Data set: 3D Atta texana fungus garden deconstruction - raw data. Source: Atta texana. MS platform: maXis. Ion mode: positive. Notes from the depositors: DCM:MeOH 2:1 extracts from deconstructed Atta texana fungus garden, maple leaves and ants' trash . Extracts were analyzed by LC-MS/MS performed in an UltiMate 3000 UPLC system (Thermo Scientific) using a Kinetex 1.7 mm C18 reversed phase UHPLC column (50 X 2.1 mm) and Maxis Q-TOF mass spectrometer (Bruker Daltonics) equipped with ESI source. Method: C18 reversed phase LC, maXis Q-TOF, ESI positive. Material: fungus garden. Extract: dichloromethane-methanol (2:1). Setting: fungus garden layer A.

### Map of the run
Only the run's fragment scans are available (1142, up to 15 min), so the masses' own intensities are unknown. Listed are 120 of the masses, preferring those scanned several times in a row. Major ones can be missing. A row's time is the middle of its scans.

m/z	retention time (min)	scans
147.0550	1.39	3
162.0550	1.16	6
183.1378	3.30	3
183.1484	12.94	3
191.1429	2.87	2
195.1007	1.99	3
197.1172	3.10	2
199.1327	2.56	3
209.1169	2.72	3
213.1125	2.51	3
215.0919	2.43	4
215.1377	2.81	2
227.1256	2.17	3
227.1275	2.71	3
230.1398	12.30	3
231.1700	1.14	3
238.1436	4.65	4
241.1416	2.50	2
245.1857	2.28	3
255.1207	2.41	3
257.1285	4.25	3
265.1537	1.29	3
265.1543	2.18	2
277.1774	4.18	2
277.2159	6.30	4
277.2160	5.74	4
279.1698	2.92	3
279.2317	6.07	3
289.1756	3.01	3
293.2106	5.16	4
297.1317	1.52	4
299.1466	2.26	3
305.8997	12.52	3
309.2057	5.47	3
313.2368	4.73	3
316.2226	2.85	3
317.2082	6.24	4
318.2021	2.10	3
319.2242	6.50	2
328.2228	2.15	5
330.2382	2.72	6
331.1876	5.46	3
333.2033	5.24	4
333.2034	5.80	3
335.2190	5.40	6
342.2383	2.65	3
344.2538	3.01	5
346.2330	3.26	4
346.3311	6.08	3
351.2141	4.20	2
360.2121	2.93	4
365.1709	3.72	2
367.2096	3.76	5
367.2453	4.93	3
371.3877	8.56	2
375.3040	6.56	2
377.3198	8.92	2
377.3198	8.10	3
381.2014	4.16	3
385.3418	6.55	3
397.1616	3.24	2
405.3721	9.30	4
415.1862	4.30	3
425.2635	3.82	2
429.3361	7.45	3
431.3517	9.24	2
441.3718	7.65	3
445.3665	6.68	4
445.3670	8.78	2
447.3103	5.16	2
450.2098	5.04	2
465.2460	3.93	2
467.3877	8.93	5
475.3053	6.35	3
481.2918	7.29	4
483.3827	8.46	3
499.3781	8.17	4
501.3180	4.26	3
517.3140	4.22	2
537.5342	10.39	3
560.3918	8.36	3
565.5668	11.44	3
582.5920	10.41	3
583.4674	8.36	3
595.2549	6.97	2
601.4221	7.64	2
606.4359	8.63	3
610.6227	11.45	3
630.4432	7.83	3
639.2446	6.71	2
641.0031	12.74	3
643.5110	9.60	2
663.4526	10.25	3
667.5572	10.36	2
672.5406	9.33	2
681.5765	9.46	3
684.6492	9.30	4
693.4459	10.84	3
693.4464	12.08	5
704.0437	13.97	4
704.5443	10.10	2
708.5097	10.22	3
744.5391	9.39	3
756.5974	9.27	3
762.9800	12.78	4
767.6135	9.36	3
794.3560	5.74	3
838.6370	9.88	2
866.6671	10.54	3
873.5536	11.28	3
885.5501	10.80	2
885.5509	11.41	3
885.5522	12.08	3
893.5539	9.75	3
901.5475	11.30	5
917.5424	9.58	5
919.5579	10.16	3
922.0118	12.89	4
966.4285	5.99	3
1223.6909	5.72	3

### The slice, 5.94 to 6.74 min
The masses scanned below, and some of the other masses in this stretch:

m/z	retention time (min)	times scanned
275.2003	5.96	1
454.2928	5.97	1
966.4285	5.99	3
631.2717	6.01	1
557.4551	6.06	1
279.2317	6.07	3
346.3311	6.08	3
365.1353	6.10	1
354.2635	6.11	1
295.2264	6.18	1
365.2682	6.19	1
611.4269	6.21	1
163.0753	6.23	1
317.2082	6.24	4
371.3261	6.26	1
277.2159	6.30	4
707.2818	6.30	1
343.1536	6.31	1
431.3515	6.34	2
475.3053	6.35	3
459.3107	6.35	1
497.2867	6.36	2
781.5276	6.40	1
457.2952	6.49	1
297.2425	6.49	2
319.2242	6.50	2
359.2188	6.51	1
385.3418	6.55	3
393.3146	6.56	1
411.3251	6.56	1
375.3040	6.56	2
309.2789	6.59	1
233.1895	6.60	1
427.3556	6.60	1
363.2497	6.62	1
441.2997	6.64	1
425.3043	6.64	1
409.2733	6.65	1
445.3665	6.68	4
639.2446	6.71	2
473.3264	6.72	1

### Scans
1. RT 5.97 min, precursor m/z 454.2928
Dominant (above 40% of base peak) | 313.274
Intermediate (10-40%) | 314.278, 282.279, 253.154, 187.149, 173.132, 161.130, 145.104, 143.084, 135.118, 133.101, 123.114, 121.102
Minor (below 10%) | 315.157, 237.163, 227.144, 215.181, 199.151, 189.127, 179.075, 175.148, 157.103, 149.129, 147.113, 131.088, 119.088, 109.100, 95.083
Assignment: Ion formula C21H45NO7P+; adduct and structure open. Likely class: Glycerophospholipids.
Annotated peaks:
- 121.102: C9H13+
- 173.132: C13H17+
- 175.148: C13H19+
- 189.127: C13H17O+
- 227.144: C16H19O+
- 237.163: C18H21+
- 282.279: C18H36NO+
- 313.274: C19H37O3+
- 315.157: C12H28O7P+

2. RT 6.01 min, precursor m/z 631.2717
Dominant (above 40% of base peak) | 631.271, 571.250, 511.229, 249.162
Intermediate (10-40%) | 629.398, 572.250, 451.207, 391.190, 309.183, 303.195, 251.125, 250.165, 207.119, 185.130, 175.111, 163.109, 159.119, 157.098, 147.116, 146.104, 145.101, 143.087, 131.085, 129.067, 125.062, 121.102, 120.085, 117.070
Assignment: Ion formula C31H44NaO12+; adduct and structure open.
Annotated peaks:
- 117.070: C9H9+
- 121.102: C9H13+
- 131.085: C10H11+
- 147.116: C11H15+
- 163.109: C9H16NaO+
- 175.111: C12H15O+
- 251.125: C12H20NaO4+
- 303.195: C19H27O3+
- 391.190: C23H28NaO4+
- 451.207: C25H32NaO6+
- 511.229: C27H36NaO8+
- 571.250: C29H40NaO10+
- 631.271: C31H44NaO12+ (precursor)

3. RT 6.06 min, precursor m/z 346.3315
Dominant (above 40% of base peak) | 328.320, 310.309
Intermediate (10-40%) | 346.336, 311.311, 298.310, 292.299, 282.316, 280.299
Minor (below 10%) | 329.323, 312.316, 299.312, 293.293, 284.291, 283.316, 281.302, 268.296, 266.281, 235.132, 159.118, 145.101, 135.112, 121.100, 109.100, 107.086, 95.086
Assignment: Ion C20H44NO3+, likely [M+H]+ of C20H43NO3; structure open.
Annotated peaks:
- 95.086: C7H11+
- 107.086: C8H11+
- 121.100: C9H13+
- 280.299: C19H38N+
- 282.316: C19H40N+
- 292.299: C20H38N+
- 298.310: C19H40NO+
- 310.309: C20H40NO+
- 328.320: C20H42NO2+

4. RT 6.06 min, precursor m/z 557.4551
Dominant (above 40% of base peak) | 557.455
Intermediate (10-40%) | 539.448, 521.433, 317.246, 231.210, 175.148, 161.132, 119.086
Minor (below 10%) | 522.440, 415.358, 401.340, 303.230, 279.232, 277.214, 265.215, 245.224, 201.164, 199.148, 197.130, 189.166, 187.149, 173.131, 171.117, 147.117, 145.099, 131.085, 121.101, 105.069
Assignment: Ion formula probably C36H61O4+.
Annotated peaks:
- 105.069: C8H9+
- 119.086: C9H11+
- 121.101: C9H13+
- 131.085: C10H11+
- 147.117: C11H15+
- 161.132: C12H17+
- 171.117: C13H15+
- 175.148: C13H19+
- 187.149: C14H19+
- 199.148: C15H19+
- 201.164: C15H21+
- 231.210: C17H27+
- 265.215: C17H29O2+
- 279.232: C18H31O2+
- 317.246: C21H33O2+
- 401.340: C27H45O2+
- 415.358: C28H47O2+
- 521.433: C36H57O2+
- 522.440: C36H58O2+•
- 539.448: C36H59O3+
- 557.455: C36H61O4+ (precursor)

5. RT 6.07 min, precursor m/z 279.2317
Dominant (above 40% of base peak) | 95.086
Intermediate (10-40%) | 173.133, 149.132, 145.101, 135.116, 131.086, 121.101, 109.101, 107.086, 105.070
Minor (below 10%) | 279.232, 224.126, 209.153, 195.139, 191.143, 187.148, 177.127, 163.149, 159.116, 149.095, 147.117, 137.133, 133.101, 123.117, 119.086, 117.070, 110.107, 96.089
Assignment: Level 3: C18H30O2 | [M+H]+ | FA 18:3 or isomer. Compound class: fatty acid.
Annotated peaks:
- 95.086: C7H11+
- 105.070: C8H9+
- 107.086: C8H11+
- 109.101: C8H13+
- 117.070: C9H9+
- 119.086: C9H11+
- 121.101: C9H13+
- 123.117: C9H15+
- 131.086: C10H11+
- 135.116: C10H15+
- 137.133: C10H17+
- 147.117: C11H15+
- 149.095: C10H13O+
- 149.132: C11H17+
- 163.149: C12H19+
- 177.127: C12H17O+
- 191.143: C13H19O+
- 209.153: C13H21O2+
- 279.232: C18H31O2+ (precursor)

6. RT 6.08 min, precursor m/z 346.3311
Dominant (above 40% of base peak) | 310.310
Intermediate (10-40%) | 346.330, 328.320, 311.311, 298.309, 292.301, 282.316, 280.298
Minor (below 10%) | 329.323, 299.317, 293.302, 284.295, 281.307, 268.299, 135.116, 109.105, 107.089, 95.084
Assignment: Ion C20H44NO3+, likely [M+H]+ of C20H43NO3; structure open.
Annotated peaks:
- 95.084: C7H11+
- 268.299: C18H38N+
- 282.316: C19H40N+
- 284.295: C18H38NO+
- 292.301: C20H38N+
- 298.309: C19H40NO+
- 310.310: C20H40NO+
- 328.320: C20H42NO2+

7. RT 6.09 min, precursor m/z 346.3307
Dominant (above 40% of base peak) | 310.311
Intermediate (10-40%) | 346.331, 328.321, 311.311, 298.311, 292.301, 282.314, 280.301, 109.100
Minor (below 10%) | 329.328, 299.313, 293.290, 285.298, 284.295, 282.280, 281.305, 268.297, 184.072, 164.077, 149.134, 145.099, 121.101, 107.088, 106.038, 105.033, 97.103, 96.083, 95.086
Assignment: Ion C20H44NO3+, likely [M+H]+ of C20H43NO3; structure open.
Annotated peaks:
- 95.086: C7H11+
- 109.100: C8H13+
- 121.101: C9H13+
- 282.280: C18H36NO+
- 282.314: C19H40N+
- 284.295: C18H38NO+
- 292.301: C20H38N+
- 298.311: C19H40NO+
- 310.311: C20H40NO+
- 328.321: C20H42NO2+
- 346.331: C20H44NO3+ (precursor)

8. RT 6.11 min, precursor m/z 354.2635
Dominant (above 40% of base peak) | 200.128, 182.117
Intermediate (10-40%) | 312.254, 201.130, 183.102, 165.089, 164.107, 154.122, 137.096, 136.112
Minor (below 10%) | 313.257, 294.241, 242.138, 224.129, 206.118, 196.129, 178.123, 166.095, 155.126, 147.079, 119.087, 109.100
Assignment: Ion formula C20H36NO4+; adduct and structure open.
Annotated peaks:
- 136.112: C9H14N+
- 137.096: C9H13O+
- 154.122: C9H16NO+
- 164.107: C10H14NO+
- 178.123: C11H16NO+
- 182.117: C10H16NO2+
- 183.102: C10H15O3+
- 200.128: C10H18NO3+
- 224.129: C12H18NO3+
- 242.138: C12H20NO4+
- 312.254: C18H34NO3+

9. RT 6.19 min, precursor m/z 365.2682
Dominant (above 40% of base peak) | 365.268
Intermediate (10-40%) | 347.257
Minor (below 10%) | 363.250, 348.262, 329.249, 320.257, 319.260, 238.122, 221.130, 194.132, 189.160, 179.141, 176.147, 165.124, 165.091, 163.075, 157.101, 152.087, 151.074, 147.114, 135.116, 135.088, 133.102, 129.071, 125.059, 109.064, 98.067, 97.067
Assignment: Ion formula C22H37O4+; adduct and structure open.
Annotated peaks:
- 109.064: C7H9O+
- 125.059: C7H9O2+
- 135.116: C10H15+
- 157.101: C12H13+
- 163.075: C10H11O2+
- 165.091: C10H13O2+
- 329.249: C22H33O2+
- 347.257: C22H35O3+
- 365.268: C22H37O4+ (precursor)

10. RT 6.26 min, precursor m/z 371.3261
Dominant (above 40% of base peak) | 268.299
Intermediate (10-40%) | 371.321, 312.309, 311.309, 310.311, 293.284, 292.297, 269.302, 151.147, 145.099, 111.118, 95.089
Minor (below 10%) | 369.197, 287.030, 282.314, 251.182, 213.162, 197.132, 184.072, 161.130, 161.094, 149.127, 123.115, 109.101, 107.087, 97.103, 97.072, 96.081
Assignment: Ion formula C21H43N2O3+; adduct and structure open.
Annotated peaks:
- 96.081: C6H10N+
- 109.101: C8H13+
- 111.118: C8H15+
- 149.127: C6H17N2O2+
- 197.132: C15H17+
- 268.299: C18H38N+
- 282.314: C19H40N+
- 293.284: C20H37O+
- 310.311: C20H40NO+

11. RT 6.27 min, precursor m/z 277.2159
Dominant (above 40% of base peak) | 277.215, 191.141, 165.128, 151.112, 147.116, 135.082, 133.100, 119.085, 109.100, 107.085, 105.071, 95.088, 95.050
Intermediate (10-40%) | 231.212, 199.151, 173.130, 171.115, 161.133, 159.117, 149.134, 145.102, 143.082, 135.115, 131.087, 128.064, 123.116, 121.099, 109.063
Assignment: Ion formula C18H29O2+; adduct and structure open.
Annotated peaks:
- 95.050: C6H7O+
- 105.071: C8H9+
- 107.085: C8H11+
- 109.100: C8H13+
- 119.085: C9H11+
- 123.116: C9H15+
- 151.112: C10H15O+
- 159.117: C12H15+
- 161.133: C12H17+
- 165.128: C11H17O+
- 277.215: C18H29O2+ (precursor)

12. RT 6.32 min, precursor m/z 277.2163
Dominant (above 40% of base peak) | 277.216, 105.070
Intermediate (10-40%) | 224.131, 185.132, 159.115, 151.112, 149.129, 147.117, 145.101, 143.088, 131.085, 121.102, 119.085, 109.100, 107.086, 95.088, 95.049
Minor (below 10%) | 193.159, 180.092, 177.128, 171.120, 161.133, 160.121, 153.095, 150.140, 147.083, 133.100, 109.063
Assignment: Ion formula C18H29O2+; adduct and structure open.
Annotated peaks:
- 95.049: C6H7O+
- 105.070: C8H9+
- 107.086: C8H11+
- 109.100: C8H13+
- 119.085: C9H11+
- 121.102: C9H13+
- 131.085: C10H11+
- 147.117: C11H15+
- 151.112: C10H15O+
- 161.133: C12H17+
- 193.159: C13H21O+
- 277.216: C18H29O2+ (precursor)

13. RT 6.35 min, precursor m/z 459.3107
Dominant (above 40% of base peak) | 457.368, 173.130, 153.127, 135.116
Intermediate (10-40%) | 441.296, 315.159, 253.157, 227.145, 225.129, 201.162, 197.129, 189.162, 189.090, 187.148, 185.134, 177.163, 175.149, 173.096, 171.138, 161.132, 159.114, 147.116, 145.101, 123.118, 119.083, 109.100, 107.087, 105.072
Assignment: Ion formula probably C28H43O5+.

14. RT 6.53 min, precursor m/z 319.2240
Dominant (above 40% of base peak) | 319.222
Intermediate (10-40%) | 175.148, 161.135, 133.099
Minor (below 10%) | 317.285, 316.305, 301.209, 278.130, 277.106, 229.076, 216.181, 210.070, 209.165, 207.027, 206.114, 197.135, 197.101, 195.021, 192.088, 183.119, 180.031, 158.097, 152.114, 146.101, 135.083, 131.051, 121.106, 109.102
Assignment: Ion formula probably C18H32NaO3+.

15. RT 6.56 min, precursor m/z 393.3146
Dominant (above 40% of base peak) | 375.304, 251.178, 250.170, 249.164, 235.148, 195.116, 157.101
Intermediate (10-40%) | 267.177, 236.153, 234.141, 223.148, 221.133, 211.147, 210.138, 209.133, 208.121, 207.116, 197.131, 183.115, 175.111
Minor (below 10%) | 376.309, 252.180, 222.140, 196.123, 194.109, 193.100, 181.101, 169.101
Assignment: Ion formula probably C28H41O+.
Annotated peaks:
- 157.101: C12H13+
- 169.101: C13H13+
- 175.111: C12H15O+
- 181.101: C14H13+
- 195.116: C15H15+
- 207.116: C16H15+
- 209.133: C16H17+
- 211.147: C16H19+
- 221.133: C17H17+
- 223.148: C17H19+
- 234.141: C18H18+•
- 235.148: C18H19+
- 249.164: C19H21+
- 250.170: C19H22+•
- 251.178: C19H23+
- 375.304: C28H39+

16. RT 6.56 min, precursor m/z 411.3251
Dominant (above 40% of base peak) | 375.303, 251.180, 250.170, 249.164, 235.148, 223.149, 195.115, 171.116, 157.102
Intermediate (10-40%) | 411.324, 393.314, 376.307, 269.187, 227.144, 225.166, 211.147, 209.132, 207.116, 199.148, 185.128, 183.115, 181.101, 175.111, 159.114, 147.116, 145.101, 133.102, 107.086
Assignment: Ion formula probably C28H43O2+.
Annotated peaks:
- 147.116: C11H15+
- 157.102: C12H13+
- 171.116: C13H15+
- 175.111: C12H15O+
- 181.101: C14H13+
- 199.148: C15H19+
- 207.116: C16H15+
- 209.132: C16H17+
- 211.147: C16H19+
- 223.149: C17H19+
- 227.144: C16H19O+
- 250.170: C19H22+•
- 251.180: C19H23+
- 375.303: C28H39+
- 393.314: C28H41O+
- 411.324: C28H43O2+ (precursor)

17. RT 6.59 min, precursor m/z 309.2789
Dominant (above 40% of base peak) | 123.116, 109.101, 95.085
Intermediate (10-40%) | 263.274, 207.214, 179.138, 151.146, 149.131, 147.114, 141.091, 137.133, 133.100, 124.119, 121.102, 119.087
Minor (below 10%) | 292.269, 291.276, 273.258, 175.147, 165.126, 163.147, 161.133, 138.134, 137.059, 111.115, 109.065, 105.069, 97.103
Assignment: Ion formula C20H37O2+; adduct and structure open.
Annotated peaks:
- 95.085: C7H11+
- 105.069: C8H9+
- 109.065: C7H9O+
- 109.101: C8H13+
- 123.116: C9H15+
- 141.091: C8H13O2+
- 161.133: C12H17+
- 165.126: C11H17O+
- 263.274: C19H35+
- 273.258: C20H33+

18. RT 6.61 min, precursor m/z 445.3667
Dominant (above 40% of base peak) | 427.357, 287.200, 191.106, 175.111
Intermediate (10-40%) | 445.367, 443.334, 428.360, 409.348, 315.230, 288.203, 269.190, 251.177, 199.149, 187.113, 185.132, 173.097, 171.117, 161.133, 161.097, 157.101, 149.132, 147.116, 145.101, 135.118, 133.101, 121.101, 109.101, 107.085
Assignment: Ion formula C29H49O3+; adduct and structure open. Likely class: Steroids and steroid derivatives.
Annotated peaks:
- 107.085: C8H11+
- 109.101: C8H13+
- 121.101: C9H13+
- 135.118: C10H15+
- 149.132: C11H17+
- 157.101: C12H13+
- 161.097: C11H13O+
- 161.133: C12H17+
- 171.117: C13H15+
- 173.097: C12H13O+
- 175.111: C12H15O+
- 185.132: C14H17+
- 191.106: C12H15O2+
- 199.149: C15H19+
- 287.200: C19H27O2+
- 315.230: C21H31O2+
- 409.348: C29H45O+
- 427.357: C29H47O2+
- 445.367: C29H49O3+ (precursor)

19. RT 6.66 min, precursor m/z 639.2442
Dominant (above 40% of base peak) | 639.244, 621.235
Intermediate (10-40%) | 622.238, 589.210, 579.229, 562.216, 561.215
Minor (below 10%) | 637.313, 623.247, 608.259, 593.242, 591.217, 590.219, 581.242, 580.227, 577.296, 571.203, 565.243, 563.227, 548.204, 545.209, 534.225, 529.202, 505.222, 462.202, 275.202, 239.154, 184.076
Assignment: Ion C35H35N4O8+, likely [M+H]+ of C35H34N4O8; structure open. Likely class: Tetrapyrroles and derivatives.
Annotated peaks:
- 184.076: C12H10NO+
- 239.154: C16H19N2+
- 462.202: C26H28N3O5+
- 545.209: C34H29N2O5+
- 561.215: C33H29N4O5+
- 562.216: C30H32N3O8+
- 563.227: C33H31N4O5+
- 565.243: C33H33N4O5+
- 589.210: C34H29N4O6+
- 621.235: C35H33N4O7+

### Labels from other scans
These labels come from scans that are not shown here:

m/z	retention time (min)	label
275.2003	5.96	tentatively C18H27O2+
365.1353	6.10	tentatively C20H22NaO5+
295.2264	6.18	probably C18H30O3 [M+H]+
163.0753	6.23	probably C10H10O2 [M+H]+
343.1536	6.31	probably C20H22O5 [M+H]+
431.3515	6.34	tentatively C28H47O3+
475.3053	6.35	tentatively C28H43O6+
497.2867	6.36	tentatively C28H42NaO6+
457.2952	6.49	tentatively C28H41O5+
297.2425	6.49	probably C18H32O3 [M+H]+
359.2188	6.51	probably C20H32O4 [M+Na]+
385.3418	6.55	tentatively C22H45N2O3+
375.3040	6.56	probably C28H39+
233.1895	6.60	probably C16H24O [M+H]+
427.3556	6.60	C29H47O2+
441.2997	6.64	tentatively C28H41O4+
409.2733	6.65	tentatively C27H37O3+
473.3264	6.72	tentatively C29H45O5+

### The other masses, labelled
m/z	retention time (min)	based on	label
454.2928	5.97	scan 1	C21H45NO7P+
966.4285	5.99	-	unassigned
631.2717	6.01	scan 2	C31H44NaO12+
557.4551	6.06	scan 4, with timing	probably [2M+H]+ of the molecule that gives 279.2317 (tentatively FA 18:3 or an isomer)
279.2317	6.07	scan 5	tentatively FA 18:3 or an isomer, C18H30O2 [M+H]+
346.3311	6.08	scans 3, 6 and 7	probably C20H43NO3 [M+H]+
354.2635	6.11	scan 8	C20H36NO4+
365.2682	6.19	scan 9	C22H37O4+
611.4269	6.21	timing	probably [2M+Na]+ of the molecule that gives 295.2264 (C18H30O3)
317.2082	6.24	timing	probably [M+Na]+ of the molecule that gives 295.2264 (C18H30O3)
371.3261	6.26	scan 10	C21H43N2O3+
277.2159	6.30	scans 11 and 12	C18H29O2+
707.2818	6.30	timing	probably [2M+Na]+ of the molecule that gives 343.1536 (C20H22O5)
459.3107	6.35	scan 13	tentatively C28H43O5+
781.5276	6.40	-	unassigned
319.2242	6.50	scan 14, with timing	probably [M+Na]+ of the molecule that gives 297.2425 (C18H32O3)
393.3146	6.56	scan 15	tentatively C28H41O+
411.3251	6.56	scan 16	tentatively C28H43O2+
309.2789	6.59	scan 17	C20H37O2+
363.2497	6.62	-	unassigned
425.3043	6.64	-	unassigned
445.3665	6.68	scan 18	C29H49O3+
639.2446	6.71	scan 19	probably C35H34N4O8 [M+H]+

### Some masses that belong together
- At 6.07 min, 2 masses probably come from one molecule, tentatively FA 18:3 or an isomer (C18H30O2): 279.2317 [M+H]+ and 557.4551 [2M+H]+.
- At 6.18 min, 3 masses probably come from one molecule, C18H30O3: 295.2264 [M+H]+, 317.2082 [M+Na]+ and 611.4269 [2M+Na]+.
- At 6.31 min, 2 masses probably come from one molecule, C20H22O5: 343.1536 [M+H]+ and 707.2818 [2M+Na]+.
- At 6.49 min, 2 masses probably come from one molecule, C18H32O3: 297.2425 [M+H]+ and 319.2242 [M+Na]+.